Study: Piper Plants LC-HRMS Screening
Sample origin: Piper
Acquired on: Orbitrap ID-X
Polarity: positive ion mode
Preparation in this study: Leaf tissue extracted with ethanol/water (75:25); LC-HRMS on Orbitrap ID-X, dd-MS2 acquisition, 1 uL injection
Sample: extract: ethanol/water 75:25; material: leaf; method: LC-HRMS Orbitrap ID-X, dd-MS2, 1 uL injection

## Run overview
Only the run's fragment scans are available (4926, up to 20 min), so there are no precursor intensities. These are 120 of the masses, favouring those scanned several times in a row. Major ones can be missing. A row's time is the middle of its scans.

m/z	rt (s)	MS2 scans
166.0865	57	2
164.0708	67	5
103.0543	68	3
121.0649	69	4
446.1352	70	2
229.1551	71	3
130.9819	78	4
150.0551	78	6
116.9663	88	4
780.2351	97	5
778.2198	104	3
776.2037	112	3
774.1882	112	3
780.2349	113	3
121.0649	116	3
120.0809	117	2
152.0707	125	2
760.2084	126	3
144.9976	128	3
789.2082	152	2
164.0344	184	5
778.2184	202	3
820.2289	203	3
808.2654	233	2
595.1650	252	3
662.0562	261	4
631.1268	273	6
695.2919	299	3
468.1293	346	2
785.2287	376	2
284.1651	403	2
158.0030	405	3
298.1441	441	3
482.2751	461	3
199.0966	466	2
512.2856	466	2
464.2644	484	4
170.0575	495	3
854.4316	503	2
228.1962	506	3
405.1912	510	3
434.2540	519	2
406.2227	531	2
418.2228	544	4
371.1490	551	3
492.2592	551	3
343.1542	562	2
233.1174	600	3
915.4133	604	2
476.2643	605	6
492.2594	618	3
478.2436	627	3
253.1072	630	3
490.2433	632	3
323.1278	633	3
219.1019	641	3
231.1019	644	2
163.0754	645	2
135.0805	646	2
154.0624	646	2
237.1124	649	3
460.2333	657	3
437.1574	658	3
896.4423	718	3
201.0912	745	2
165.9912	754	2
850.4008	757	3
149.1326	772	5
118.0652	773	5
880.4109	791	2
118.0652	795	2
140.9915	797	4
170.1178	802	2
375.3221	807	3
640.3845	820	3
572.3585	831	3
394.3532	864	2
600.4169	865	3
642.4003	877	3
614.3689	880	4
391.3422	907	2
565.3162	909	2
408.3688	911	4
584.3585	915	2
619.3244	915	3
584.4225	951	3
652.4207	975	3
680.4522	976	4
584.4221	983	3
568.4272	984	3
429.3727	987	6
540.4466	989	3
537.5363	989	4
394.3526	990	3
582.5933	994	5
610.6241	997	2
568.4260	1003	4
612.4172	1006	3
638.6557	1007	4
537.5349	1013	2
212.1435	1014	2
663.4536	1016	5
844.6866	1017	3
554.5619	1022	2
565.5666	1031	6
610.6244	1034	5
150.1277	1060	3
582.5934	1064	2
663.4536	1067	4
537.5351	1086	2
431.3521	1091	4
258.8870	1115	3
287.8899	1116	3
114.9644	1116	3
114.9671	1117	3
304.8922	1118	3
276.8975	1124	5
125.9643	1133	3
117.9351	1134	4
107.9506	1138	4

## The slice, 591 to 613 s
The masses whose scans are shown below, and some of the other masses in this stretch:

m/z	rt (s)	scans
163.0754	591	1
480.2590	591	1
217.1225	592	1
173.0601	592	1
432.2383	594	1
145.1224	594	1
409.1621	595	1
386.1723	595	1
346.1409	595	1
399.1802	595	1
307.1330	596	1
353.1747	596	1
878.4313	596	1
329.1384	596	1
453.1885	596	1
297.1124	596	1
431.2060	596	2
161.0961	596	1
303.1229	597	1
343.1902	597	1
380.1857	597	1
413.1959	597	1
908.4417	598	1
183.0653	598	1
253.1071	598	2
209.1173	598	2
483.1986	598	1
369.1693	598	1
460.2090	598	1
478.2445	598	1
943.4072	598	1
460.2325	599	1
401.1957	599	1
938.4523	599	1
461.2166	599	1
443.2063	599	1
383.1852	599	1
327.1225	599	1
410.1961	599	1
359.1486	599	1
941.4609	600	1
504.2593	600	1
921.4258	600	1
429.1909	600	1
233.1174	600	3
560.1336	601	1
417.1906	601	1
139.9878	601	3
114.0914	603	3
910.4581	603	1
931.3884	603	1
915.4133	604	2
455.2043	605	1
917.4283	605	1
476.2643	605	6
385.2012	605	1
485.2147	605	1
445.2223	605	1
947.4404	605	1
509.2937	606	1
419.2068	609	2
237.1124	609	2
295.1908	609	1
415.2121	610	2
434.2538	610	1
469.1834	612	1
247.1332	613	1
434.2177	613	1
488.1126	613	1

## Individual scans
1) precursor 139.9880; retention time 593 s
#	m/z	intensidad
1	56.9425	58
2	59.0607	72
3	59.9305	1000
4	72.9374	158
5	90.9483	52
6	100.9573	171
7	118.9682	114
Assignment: Likely inorganic or metal-containing ion. Confidence 0.80.

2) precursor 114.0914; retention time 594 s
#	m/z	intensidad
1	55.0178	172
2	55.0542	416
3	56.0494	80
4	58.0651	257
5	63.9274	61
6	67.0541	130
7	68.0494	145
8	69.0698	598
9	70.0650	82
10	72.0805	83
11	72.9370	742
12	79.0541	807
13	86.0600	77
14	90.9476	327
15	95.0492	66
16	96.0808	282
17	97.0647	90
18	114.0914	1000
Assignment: Ion C6H12NO+, likely [M+H]+ of C6H11NO; structure open. Confidence 0.79.
Chance of each structure: Caprolactam, OC1=NCCCCC1 as [M+H]+ 0.12; Aminocaproic acid, NCCCCCC(=O)O as [M+H-H2O]+ 0.04; Leucine, CC(C)CC(N)C(=O)O as [M+H-H2O]+ 0.04; 3-iminohexan-2-one, CCCC(=N)C(C)=O as [M+H]+ 0.03; something else 0.77
Peak assignments: m/z 55.0178 C3H3O+ (loss of C3H9N); m/z 55.0542 C4H7+ (loss of C2H5NO); m/z 56.0494 C3H6N+ (loss of C3H6O); m/z 58.0651 C3H8N+ (loss of C3H4O); m/z 67.0541 C5H7+ (loss of CH5NO); m/z 68.0494 C4H6N+ (loss of C2H6O); m/z 69.0698 C5H9+ (loss of CH3NO); m/z 70.0650 C4H8N+ (loss of C2H4O); m/z 72.0805 C4H10N+ (loss of C2H2O); m/z 79.0541 C6H7+ (loss of H2O + NH3); m/z 86.0600 C4H8NO+ (loss of C2H4); m/z 96.0808 C6H10N+ (loss of H2O); m/z 97.0647 C6H9O+ (loss of NH3); m/z 114.0914 precursor

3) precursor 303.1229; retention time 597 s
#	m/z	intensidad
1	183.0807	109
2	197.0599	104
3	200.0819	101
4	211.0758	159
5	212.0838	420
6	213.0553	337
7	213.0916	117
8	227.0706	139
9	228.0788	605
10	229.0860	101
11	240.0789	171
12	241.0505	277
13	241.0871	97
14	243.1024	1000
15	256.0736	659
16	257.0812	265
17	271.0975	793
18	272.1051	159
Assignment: Ion C17H19O5+, likely [M+H]+ of C17H18O5; structure open. Confidence 0.84.
Peak assignments: m/z 183.0807 C13H11O+; m/z 197.0599 C13H9O2+; m/z 211.0758 C14H11O2+ (loss of C3H8O3); m/z 212.0838 C14H12O2+•; m/z 213.0553 C13H9O3+ (loss of C4H10O2); m/z 213.0916 C14H13O2+ (loss of C3H6O3); m/z 227.0706 C14H11O3+ (loss of C3H8O2); m/z 228.0788 C14H12O3+•; m/z 229.0860 C14H13O3+ (loss of C3H6O2); m/z 240.0789 C15H12O3+•; m/z 243.1024 C15H15O3+ (loss of C2H4O2); m/z 256.0736 C15H12O4+•; m/z 257.0812 C15H13O4+ (loss of C2H6O); m/z 272.1051 C16H16O4+•

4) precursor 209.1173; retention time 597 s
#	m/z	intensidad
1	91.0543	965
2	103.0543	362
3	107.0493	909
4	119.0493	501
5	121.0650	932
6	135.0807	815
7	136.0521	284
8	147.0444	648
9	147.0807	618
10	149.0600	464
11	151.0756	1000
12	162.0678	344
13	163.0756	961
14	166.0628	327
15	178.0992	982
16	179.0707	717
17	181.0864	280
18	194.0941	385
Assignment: The ion is C12H17O3+. Confidence 1.00.
Peak assignments: m/z 91.0543 C7H7+; m/z 103.0543 C8H7+; m/z 107.0493 C7H7O+; m/z 119.0493 C8H7O+ (loss of C4H10O2); m/z 121.0650 C8H9O+ (loss of C4H8O2); m/z 135.0807 C9H11O+ (loss of C3H6O2); m/z 136.0521 C8H8O2+•; m/z 147.0444 C9H7O2+; m/z 147.0807 C10H11O+ (loss of C2H6O2); m/z 149.0600 C9H9O2+ (loss of C3H8O); m/z 151.0756 C9H11O2+ (loss of C3H6O); m/z 162.0678 C10H10O2+•; m/z 163.0756 C10H11O2+ (loss of C2H6O); m/z 166.0628 C9H10O3+•; m/z 178.0992 C11H14O2+•; m/z 179.0707 C10H11O3+ (loss of C2H6); m/z 181.0864 C10H13O3+ (loss of C2H4); m/z 194.0941 C11H14O3+•

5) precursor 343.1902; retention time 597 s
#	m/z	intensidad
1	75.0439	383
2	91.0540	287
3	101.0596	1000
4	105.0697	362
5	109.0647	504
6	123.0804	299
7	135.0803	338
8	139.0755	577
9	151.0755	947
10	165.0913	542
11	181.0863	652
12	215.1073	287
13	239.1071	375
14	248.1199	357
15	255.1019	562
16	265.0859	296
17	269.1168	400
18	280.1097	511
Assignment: Tentative composition C21H27O4+. Confidence 0.81.
Peak assignments: m/z 75.0439 C3H7O2+; m/z 91.0540 C7H7+; m/z 101.0596 C5H9O2+; m/z 105.0697 C8H9+; m/z 109.0647 C7H9O+; m/z 123.0804 C8H11O+; m/z 135.0803 C9H11O+; m/z 139.0755 C8H11O2+; m/z 151.0755 C9H11O2+; m/z 165.0913 C10H13O2+; m/z 181.0863 C10H13O3+; m/z 215.1073 C14H15O2+; m/z 239.1071 C16H15O2+; m/z 248.1199 C18H16O+•; m/z 255.1019 C16H15O3+ (loss of C5H12O); m/z 269.1168 C17H17O3+ (loss of C4H10O)

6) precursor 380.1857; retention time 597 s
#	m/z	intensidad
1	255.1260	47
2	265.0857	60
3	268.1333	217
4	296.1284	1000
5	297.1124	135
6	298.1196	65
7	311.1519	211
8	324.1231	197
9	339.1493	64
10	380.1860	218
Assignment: Tentative composition C23H26NO4+. Confidence 0.88.
Peak assignments: m/z 265.0857 C17H13O3+; m/z 268.1333 C17H18NO2+; m/z 296.1284 C18H18NO3+ (loss of C5H8O); m/z 297.1124 C18H17O4+ (loss of C5H9N); m/z 311.1519 C19H21NO3+•; m/z 324.1231 C19H18NO4+ (loss of C4H8); m/z 380.1860 precursor

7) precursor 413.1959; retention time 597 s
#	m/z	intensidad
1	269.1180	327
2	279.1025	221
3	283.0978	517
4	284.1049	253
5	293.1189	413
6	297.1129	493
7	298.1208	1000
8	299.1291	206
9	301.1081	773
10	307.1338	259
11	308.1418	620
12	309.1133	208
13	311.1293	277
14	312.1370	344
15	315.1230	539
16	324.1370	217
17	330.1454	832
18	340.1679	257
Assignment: Tentative composition C24H29O6+.

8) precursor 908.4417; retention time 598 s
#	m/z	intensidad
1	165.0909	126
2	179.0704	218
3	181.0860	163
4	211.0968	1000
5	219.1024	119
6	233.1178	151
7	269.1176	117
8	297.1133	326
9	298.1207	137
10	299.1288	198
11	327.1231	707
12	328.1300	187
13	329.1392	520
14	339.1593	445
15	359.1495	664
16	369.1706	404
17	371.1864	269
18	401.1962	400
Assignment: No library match. No formula scored well. Low-mass fragments fit 165.0909 C10H13O2+.

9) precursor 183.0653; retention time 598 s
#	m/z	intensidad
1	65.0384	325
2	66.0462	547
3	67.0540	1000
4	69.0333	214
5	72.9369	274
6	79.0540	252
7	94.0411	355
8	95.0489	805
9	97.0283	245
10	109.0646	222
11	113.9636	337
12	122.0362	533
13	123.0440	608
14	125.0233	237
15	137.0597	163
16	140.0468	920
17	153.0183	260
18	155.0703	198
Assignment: The ion is C9H11O4+. May be an in-source fragment. Confidence 1.00.
Peak assignments: m/z 65.0384 C5H5+; m/z 67.0540 C5H7+; m/z 69.0333 C4H5O+; m/z 79.0540 C6H7+; m/z 94.0411 C6H6O+•; m/z 95.0489 C6H7O+ (loss of C3H4O3); m/z 97.0283 C5H5O2+ (loss of C4H6O2); m/z 109.0646 C7H9O+ (loss of C2H2O3); m/z 122.0362 C7H6O2+•; m/z 123.0440 C7H7O2+ (loss of C2H4O2); m/z 125.0233 C6H5O3+ (loss of C3H6O); m/z 137.0597 C8H9O2+ (loss of CH2O2); m/z 140.0468 C7H8O3+•; m/z 153.0183 C7H5O4+ (loss of C2H6); m/z 155.0703 C8H11O3+ (loss of CO)

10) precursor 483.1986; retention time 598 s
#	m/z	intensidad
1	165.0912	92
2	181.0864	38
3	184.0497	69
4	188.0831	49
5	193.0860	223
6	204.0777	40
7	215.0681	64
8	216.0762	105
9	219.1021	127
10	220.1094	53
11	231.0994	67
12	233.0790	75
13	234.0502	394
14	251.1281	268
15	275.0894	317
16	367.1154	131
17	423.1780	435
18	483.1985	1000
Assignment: Ion C25H32NaO8+, likely [M+Na]+ of C25H32O8; structure open. Another ion of the same compound would help confirm this. Confidence 0.76.
Peak assignments: m/z 165.0912 C10H13O2+; m/z 181.0864 C10H13O3+; m/z 184.0497 C10H9NaO2+•; m/z 188.0831 C12H12O2+•; m/z 193.0860 C11H13O3+; m/z 215.0681 C11H12NaO3+; m/z 216.0762 C11H13NaO3+•; m/z 219.1021 C13H15O3+; m/z 220.1094 C13H16O3+•; m/z 231.0994 C12H16NaO3+; m/z 233.0790 C11H14NaO4+; m/z 234.0502 C10H11NaO5+•; m/z 251.1281 C14H19O4+; m/z 275.0894 C13H16NaO5+; m/z 367.1154 C19H20NaO6+; m/z 423.1780 C23H28NaO6+ (loss of C2H4O2); m/z 483.1985 precursor

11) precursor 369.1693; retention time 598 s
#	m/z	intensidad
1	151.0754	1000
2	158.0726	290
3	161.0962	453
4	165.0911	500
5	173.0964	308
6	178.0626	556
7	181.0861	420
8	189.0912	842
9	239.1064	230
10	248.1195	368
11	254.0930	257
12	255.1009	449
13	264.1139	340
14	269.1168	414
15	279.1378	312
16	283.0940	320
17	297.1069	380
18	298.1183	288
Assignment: Tentative composition C22H25O5+. Confidence 0.78.
Peak assignments: m/z 151.0754 C9H11O2+; m/z 158.0726 C11H10O+•; m/z 161.0962 C11H13O+; m/z 165.0911 C10H13O2+; m/z 173.0964 C12H13O+; m/z 178.0626 C10H10O3+•; m/z 181.0861 C10H13O3+; m/z 189.0912 C12H13O2+; m/z 239.1064 C16H15O2+; m/z 248.1195 C18H16O+•; m/z 254.0930 C16H14O3+•; m/z 255.1009 C16H15O3+; m/z 264.1139 C18H16O2+•; m/z 269.1168 C17H17O3+; m/z 279.1378 C19H19O2+ (loss of C3H6O3)

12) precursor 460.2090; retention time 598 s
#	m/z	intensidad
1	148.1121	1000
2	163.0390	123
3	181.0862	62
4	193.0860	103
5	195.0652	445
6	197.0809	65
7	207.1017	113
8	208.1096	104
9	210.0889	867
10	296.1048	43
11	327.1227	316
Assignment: Tentative composition C26H31NNaO5+. Another ion of the same compound would help confirm this. Confidence 0.83.
Peak assignments: m/z 148.1121 C10H14N+; m/z 163.0390 C9H7O3+; m/z 181.0862 C10H13O3+; m/z 193.0860 C11H13O3+; m/z 195.0652 C10H11O4+; m/z 197.0809 C10H13O4+; m/z 207.1017 C12H15O3+; m/z 208.1096 C13H15NNa+; m/z 210.0889 C12H13NNaO+; m/z 296.1048 C19H15NNaO+; m/z 327.1227 C19H19O5+

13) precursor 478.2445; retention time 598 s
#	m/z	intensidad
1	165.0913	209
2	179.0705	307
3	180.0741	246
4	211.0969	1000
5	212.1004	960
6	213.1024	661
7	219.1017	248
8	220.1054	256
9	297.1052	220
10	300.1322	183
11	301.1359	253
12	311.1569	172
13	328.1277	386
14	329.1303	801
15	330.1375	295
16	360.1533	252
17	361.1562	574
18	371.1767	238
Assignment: Tentative composition C25H36NO8+. Another ion of the same compound would help confirm this. Some main peaks are unassigned, so the spectrum may be mixed.

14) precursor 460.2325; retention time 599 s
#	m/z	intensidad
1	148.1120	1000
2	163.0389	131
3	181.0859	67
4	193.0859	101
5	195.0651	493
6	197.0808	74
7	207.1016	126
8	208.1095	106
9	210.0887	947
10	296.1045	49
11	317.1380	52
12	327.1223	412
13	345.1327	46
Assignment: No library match. Candidate ion formulas, none certain: C25H34NO7+ 0.37. Low-mass fragments fit 148.1120 C10H14N+.

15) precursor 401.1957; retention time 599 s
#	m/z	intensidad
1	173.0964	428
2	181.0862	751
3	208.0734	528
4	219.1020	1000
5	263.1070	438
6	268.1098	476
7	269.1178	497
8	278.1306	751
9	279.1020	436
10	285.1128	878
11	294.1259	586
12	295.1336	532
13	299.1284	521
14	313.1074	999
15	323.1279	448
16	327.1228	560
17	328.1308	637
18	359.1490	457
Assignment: Ion C23H29O6+, likely [M+H]+ of C23H28O6; structure open. Confidence 0.82.
Peak assignments: m/z 173.0964 C12H13O+; m/z 181.0862 C10H13O3+; m/z 208.0734 C11H12O4+•; m/z 219.1020 C13H15O3+; m/z 268.1098 C17H16O3+•; m/z 269.1178 C17H17O3+; m/z 278.1306 C19H18O2+•; m/z 285.1128 C17H17O4+; m/z 295.1336 C19H19O3+; m/z 299.1284 C18H19O4+; m/z 313.1074 C18H17O5+ (loss of C5H12O); m/z 323.1279 C20H19O4+; m/z 327.1228 C19H19O5+ (loss of C4H10O); m/z 328.1308 C19H20O5+•; m/z 359.1490 C20H23O6+ (loss of C3H6)

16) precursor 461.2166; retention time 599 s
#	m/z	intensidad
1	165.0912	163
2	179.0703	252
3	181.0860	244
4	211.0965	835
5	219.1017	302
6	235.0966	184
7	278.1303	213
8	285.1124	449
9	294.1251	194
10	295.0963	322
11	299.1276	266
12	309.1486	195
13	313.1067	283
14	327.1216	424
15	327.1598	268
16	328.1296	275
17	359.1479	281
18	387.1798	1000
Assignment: Ion C25H33O8+, likely [M+H]+ of C25H32O8; structure open. Confidence 0.78.
Peak assignments: m/z 165.0912 C10H13O2+; m/z 179.0703 C10H11O3+; m/z 181.0860 C10H13O3+; m/z 211.0965 C11H15O4+; m/z 219.1017 C13H15O3+; m/z 235.0966 C13H15O4+; m/z 278.1303 C19H18O2+•; m/z 285.1124 C17H17O4+; m/z 294.1251 C19H18O3+•; m/z 299.1276 C18H19O4+; m/z 309.1486 C20H21O3+; m/z 313.1067 C18H17O5+; m/z 327.1216 C19H19O5+; m/z 327.1598 C20H23O4+; m/z 328.1296 C19H20O5+•; m/z 359.1479 C20H23O6+; m/z 387.1798 C22H27O6+ (loss of C3H6O2)

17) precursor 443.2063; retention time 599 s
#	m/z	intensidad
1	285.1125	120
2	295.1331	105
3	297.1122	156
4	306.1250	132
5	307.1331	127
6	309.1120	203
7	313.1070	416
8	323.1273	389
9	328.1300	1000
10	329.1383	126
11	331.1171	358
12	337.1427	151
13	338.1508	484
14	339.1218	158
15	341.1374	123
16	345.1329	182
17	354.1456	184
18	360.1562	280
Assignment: Tentative composition C25H31O7+. Confidence 0.62.
Peak assignments: m/z 285.1125 C17H17O4+; m/z 295.1331 C19H19O3+; m/z 297.1122 C18H17O4+; m/z 306.1250 C20H18O3+•; m/z 307.1331 C20H19O3+; m/z 309.1120 C19H17O4+; m/z 313.1070 C18H17O5+; m/z 323.1273 C20H19O4+; m/z 328.1300 C19H20O5+•; m/z 329.1383 C19H21O5+; m/z 331.1171 C18H19O6+; m/z 337.1427 C21H21O4+; m/z 338.1508 C21H22O4+•; m/z 339.1218 C20H19O5+; m/z 341.1374 C20H21O5+; m/z 345.1329 C19H21O6+ (loss of C6H10O); m/z 354.1456 C21H22O5+•; m/z 360.1562 C20H24O6+•

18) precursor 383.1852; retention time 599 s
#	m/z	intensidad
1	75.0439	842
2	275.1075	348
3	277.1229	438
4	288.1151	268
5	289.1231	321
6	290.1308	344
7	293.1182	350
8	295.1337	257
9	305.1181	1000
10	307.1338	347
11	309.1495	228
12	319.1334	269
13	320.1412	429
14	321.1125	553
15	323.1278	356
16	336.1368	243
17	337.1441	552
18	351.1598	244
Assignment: Tentative composition C23H27O5+. Confidence 0.78.
Peak assignments: m/z 75.0439 C3H7O2+; m/z 277.1229 C19H17O2+; m/z 288.1151 C20H16O2+•; m/z 290.1308 C20H18O2+•; m/z 319.1334 C21H19O3+; m/z 320.1412 C21H20O3+•; m/z 321.1125 C20H17O4+; m/z 323.1278 C20H19O4+ (loss of C3H8O); m/z 337.1441 C21H21O4+ (loss of C2H6O); m/z 351.1598 C22H23O4+ (loss of CH4O)

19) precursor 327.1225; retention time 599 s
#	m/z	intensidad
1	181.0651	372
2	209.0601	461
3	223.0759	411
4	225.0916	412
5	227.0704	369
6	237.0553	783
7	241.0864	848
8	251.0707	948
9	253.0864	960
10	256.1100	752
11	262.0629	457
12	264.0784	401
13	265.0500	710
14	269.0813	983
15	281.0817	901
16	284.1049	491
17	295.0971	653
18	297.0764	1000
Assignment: Tentative composition C19H19O5+. Confidence 0.90.
Peak assignments: m/z 181.0651 C13H9O+; m/z 209.0601 C14H9O2+; m/z 223.0759 C15H11O2+; m/z 225.0916 C15H13O2+; m/z 227.0704 C14H11O3+; m/z 237.0553 C15H9O3+ (loss of C4H10O2); m/z 241.0864 C15H13O3+ (loss of C4H6O2); m/z 251.0707 C16H11O3+ (loss of C3H8O2); m/z 253.0864 C16H13O3+ (loss of C3H6O2); m/z 256.1100 C16H16O3+•; m/z 262.0629 C17H10O3+•; m/z 264.0784 C17H12O3+•; m/z 265.0500 C16H9O4+; m/z 269.0813 C16H13O4+ (loss of C3H6O); m/z 284.1049 C17H16O4+•; m/z 295.0971 C18H15O4+ (loss of CH4O); m/z 297.0764 C17H13O5+ (loss of C2H6)

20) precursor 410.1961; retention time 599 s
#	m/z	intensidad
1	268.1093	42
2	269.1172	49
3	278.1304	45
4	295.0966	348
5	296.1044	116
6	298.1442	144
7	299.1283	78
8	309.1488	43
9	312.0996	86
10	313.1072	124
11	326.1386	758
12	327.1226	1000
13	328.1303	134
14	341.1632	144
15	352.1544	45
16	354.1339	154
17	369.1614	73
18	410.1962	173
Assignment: Ion C24H28NO5+, likely [M+H]+ of C24H27NO5; structure open. Confidence 0.77.
Peak assignments: m/z 269.1172 C17H17O3+; m/z 295.0966 C18H15O4+; m/z 296.1044 C18H16O4+•; m/z 298.1442 C18H20NO3+; m/z 299.1283 C18H19O4+; m/z 309.1488 C20H21O3+; m/z 313.1072 C18H17O5+ (loss of C6H11N); m/z 326.1386 C19H20NO4+ (loss of C5H8O); m/z 327.1226 C19H19O5+ (loss of C5H9N); m/z 328.1303 C19H20O5+•; m/z 352.1544 C21H22NO4+ (loss of C3H6O); m/z 354.1339 C20H20NO5+ (loss of C4H8); m/z 410.1962 precursor

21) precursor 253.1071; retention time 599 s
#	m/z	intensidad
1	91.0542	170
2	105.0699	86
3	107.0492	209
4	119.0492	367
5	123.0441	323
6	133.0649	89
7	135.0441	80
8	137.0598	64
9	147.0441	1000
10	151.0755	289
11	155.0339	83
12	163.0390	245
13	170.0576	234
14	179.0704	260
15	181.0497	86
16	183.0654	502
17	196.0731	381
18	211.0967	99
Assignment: Ion C13H17O5+, likely [M+H]+ of C13H16O5; structure open. Confidence 0.98. Likely class: Phenol esters.
Peak assignments: m/z 91.0542 C7H7+; m/z 105.0699 C8H9+; m/z 107.0492 C7H7O+; m/z 119.0492 C8H7O+; m/z 123.0441 C7H7O2+; m/z 133.0649 C9H9O+; m/z 135.0441 C8H7O2+; m/z 137.0598 C8H9O2+; m/z 147.0441 C9H7O2+; m/z 151.0755 C9H11O2+; m/z 155.0339 C7H7O4+ (loss of C6H10O); m/z 163.0390 C9H7O3+ (loss of C4H10O2); m/z 170.0576 C8H10O4+•; m/z 179.0704 C10H11O3+ (loss of C3H6O2); m/z 181.0497 C9H9O4+ (loss of C4H8O); m/z 183.0654 C9H11O4+ (loss of C4H6O); m/z 196.0731 C10H12O4+•; m/z 211.0967 C11H15O4+ (loss of C2H2O)

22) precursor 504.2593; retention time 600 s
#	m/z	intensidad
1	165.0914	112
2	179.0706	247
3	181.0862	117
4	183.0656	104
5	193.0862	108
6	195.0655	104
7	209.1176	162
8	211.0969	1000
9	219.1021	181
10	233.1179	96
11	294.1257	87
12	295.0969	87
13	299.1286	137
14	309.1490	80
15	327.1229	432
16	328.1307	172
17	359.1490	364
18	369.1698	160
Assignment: Tentative composition C27H38NO8+. Confidence 0.79.
Peak assignments: m/z 165.0914 C10H13O2+; m/z 179.0706 C10H11O3+; m/z 181.0862 C10H13O3+; m/z 183.0656 C9H11O4+; m/z 193.0862 C11H13O3+; m/z 195.0655 C10H11O4+; m/z 209.1176 C12H17O3+; m/z 211.0969 C11H15O4+; m/z 219.1021 C13H15O3+; m/z 233.1179 C14H17O3+; m/z 309.1490 C20H21O3+; m/z 327.1229 C19H19O5+; m/z 328.1307 C19H20O5+•; m/z 359.1490 C20H23O6+; m/z 369.1698 C22H25O5+

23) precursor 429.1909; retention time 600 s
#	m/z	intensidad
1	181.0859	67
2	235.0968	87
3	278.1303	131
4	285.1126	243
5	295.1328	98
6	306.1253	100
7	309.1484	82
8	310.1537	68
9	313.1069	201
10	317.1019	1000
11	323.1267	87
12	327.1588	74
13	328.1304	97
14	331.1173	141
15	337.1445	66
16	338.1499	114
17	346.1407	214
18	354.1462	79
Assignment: Tentative composition C24H29O7+. Confidence 0.61.
Peak assignments: m/z 181.0859 C10H13O3+; m/z 235.0968 C13H15O4+; m/z 278.1303 C19H18O2+•; m/z 285.1126 C17H17O4+; m/z 295.1328 C19H19O3+; m/z 309.1484 C20H21O3+; m/z 313.1069 C18H17O5+; m/z 317.1019 C17H17O6+; m/z 323.1267 C20H19O4+; m/z 327.1588 C20H23O4+; m/z 331.1173 C18H19O6+ (loss of C6H10O); m/z 346.1407 C19H22O6+•

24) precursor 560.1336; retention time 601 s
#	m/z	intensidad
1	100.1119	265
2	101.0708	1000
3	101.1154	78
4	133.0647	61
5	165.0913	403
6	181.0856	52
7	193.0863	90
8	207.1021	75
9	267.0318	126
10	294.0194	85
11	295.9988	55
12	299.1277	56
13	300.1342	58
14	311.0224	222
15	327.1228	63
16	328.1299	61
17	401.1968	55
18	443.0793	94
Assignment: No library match. No formula scored well. Low-mass fragments fit 165.0913 C10H13O2+, 101.0708 C4H9N2O+, 100.1119 C6H14N+.

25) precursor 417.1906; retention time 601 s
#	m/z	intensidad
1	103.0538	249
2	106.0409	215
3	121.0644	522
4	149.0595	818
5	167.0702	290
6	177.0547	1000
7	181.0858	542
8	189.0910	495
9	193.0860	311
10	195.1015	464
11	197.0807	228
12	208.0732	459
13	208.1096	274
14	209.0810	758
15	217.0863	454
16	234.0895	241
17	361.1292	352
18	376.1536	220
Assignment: Ion C23H29O7+, likely [M+H]+ of C23H28O7; structure open. Confidence 0.82.
Peak assignments: m/z 103.0538 C8H7+; m/z 106.0409 C7H6O+•; m/z 121.0644 C8H9O+; m/z 149.0595 C9H9O2+; m/z 167.0702 C9H11O3+; m/z 177.0547 C10H9O3+; m/z 181.0858 C10H13O3+; m/z 189.0910 C12H13O2+; m/z 193.0860 C11H13O3+; m/z 195.1015 C11H15O3+; m/z 197.0807 C10H13O4+; m/z 208.0732 C11H12O4+•; m/z 208.1096 C12H16O3+•; m/z 209.0810 C11H13O4+; m/z 217.0863 C13H13O3+; m/z 234.0895 C13H14O4+•

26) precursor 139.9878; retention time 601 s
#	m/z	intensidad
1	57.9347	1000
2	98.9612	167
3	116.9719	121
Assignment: Likely inorganic or metal-containing ion. Confidence 0.80.

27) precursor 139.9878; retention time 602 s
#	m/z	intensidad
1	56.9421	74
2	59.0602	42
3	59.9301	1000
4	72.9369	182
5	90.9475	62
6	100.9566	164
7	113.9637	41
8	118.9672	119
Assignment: Likely inorganic or metal-containing ion. Confidence 0.80.

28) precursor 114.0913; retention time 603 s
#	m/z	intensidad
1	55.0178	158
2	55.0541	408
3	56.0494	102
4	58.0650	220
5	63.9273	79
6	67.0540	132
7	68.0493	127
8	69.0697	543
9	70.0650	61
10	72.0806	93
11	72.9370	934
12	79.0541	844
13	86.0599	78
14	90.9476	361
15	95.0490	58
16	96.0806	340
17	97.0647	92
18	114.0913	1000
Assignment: Ion C6H12NO+, likely [M+H]+ of C6H11NO; structure open. Confidence 0.79.
Chance of each structure: Caprolactam, OC1=NCCCCC1 as [M+H]+ 0.12; Aminocaproic acid, NCCCCCC(=O)O as [M+H-H2O]+ 0.04; Leucine, CC(C)CC(N)C(=O)O as [M+H-H2O]+ 0.04; 3-iminohexan-2-one, CCCC(=N)C(C)=O as [M+H]+ 0.03; something else 0.77
Peak assignments: m/z 55.0178 C3H3O+ (loss of C3H9N); m/z 55.0541 C4H7+ (loss of C2H5NO); m/z 56.0494 C3H6N+ (loss of C3H6O); m/z 58.0650 C3H8N+ (loss of C3H4O); m/z 67.0540 C5H7+ (loss of CH5NO); m/z 68.0493 C4H6N+ (loss of C2H6O); m/z 69.0697 C5H9+ (loss of CH3NO); m/z 70.0650 C4H8N+ (loss of C2H4O); m/z 72.0806 C4H10N+ (loss of C2H2O); m/z 79.0541 C6H7+ (loss of H2O + NH3); m/z 86.0599 C4H8NO+ (loss of C2H4); m/z 96.0806 C6H10N+ (loss of H2O); m/z 97.0647 C6H9O+ (loss of NH3); m/z 114.0913 precursor

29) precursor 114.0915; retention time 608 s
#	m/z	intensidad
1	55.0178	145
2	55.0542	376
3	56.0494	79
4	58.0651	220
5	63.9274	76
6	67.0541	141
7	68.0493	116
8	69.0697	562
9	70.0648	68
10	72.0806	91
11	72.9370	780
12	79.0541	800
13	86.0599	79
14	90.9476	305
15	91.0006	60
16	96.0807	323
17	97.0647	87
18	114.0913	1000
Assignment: Ion C6H12NO+, likely [M+H]+ of C6H11NO; structure open. Confidence 0.79.
Chance of each structure: Caprolactam, OC1=NCCCCC1 as [M+H]+ 0.12; Aminocaproic acid, NCCCCCC(=O)O as [M+H-H2O]+ 0.04; Leucine, CC(C)CC(N)C(=O)O as [M+H-H2O]+ 0.04; 3-iminohexan-2-one, CCCC(=N)C(C)=O as [M+H]+ 0.03; something else 0.77
Peak assignments: m/z 55.0178 C3H3O+ (loss of C3H9N); m/z 55.0542 C4H7+ (loss of C2H5NO); m/z 56.0494 C3H6N+ (loss of C3H6O); m/z 58.0651 C3H8N+ (loss of C3H4O); m/z 67.0541 C5H7+ (loss of CH5NO); m/z 68.0493 C4H6N+ (loss of C2H6O); m/z 69.0697 C5H9+ (loss of CH3NO); m/z 70.0648 C4H8N+ (loss of C2H4O); m/z 72.0806 C4H10N+ (loss of C2H2O); m/z 79.0541 C6H7+ (loss of H2O + NH3); m/z 86.0599 C4H8NO+ (loss of C2H4); m/z 96.0807 C6H10N+ (loss of H2O); m/z 97.0647 C6H9O+ (loss of NH3); m/z 114.0913 precursor

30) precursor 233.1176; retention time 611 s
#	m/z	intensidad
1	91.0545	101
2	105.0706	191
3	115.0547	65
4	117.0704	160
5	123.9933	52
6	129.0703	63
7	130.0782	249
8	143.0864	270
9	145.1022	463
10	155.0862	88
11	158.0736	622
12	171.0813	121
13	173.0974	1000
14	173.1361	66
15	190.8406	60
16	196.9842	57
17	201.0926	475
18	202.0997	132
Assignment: The ion is C14H17O3+. A better scan would help confirm this.

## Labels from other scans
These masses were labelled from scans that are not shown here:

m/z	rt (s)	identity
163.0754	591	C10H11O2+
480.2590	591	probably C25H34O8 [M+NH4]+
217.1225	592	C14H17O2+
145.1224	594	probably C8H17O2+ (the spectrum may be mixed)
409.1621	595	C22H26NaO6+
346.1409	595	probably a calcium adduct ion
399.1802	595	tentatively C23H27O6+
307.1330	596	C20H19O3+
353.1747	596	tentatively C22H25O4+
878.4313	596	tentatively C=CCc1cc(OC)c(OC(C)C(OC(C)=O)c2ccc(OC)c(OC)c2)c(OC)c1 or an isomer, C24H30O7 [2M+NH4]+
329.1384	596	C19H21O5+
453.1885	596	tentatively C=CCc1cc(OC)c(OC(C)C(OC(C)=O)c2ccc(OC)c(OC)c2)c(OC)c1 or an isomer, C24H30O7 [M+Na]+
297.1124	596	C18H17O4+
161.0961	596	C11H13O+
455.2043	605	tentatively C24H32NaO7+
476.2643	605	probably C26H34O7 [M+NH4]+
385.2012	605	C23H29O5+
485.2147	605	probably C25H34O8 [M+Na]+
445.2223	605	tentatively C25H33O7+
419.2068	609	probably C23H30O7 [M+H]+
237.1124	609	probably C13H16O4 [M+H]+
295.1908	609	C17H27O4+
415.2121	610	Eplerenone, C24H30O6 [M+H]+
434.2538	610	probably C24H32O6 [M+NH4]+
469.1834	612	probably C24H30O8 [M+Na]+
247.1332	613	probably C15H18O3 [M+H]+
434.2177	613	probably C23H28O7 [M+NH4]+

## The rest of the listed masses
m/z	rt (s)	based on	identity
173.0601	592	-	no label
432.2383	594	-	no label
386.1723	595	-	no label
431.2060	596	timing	probably [M+H]+ of the molecule that gives 453.1885 (C24H30O7)
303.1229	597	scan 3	probably C17H18O5 [M+H]+
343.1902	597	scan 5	tentatively C21H27O4+
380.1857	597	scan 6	tentatively C23H26NO4+
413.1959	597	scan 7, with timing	probably [M+H-H2O]+ of the molecule that gives 878.4313 (C24H30O7)
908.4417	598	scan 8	no label
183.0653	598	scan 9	C9H11O4+
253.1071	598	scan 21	probably C13H16O5 [M+H]+
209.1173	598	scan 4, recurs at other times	C12H17O3+ (perhaps background, or a peak's tail)
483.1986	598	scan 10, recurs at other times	probably C25H32O8 [M+Na]+ (perhaps background, or a peak's tail)
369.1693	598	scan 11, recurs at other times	tentatively C22H25O5+ (perhaps background, or a peak's tail)
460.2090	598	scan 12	tentatively C26H31NNaO5+
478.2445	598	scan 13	tentatively C25H36NO8+ (the spectrum may be mixed)
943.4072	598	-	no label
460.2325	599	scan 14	no label
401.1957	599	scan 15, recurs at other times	probably C23H28O6 [M+H]+ (perhaps background, or a peak's tail)
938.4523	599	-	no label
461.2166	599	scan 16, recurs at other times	probably C25H32O8 [M+H]+ (perhaps background, or a peak's tail)
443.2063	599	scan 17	tentatively C25H31O7+
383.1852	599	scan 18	tentatively C23H27O5+
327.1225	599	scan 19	tentatively C19H19O5+
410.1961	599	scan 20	probably C24H27NO5 [M+H]+
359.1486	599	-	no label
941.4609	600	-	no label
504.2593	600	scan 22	tentatively C27H38NO8+
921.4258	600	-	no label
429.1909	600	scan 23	tentatively C24H29O7+
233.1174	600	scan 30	probably C14H17O3+
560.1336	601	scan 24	no label
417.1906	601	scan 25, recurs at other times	probably C23H28O7 [M+H]+ (perhaps background, or a peak's tail)
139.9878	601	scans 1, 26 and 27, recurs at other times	probably an inorganic or metal-containing ion (perhaps background, or a peak's tail)
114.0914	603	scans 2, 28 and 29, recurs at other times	probably C6H11NO [M+H]+ (perhaps background, or a peak's tail)
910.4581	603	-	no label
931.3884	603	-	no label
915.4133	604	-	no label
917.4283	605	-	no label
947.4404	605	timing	probably [2M+Na]+ of the molecule that gives 485.2147 (C25H34O8)
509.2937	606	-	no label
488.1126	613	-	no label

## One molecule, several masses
- At 596 s, 2 masses probably come from one molecule, tentatively C=CCc1cc(OC)c(OC(C)C(OC(C)=O)c2ccc(OC)c(OC)c2)c(OC)c1 or an isomer (C24H30O7): 878.4313 [2M+NH4]+ and 413.1959 [M+H-H2O]+.
- At 596 s, 2 masses probably come from one molecule, tentatively C=CCc1cc(OC)c(OC(C)C(OC(C)=O)c2ccc(OC)c(OC)c2)c(OC)c1 or an isomer (C24H30O7): 453.1885 [M+Na]+ and 431.2060 [M+H]+.
- At 605 s, 2 masses probably come from one molecule, C25H34O8: 485.2147 [M+Na]+ and 947.4404 [2M+Na]+.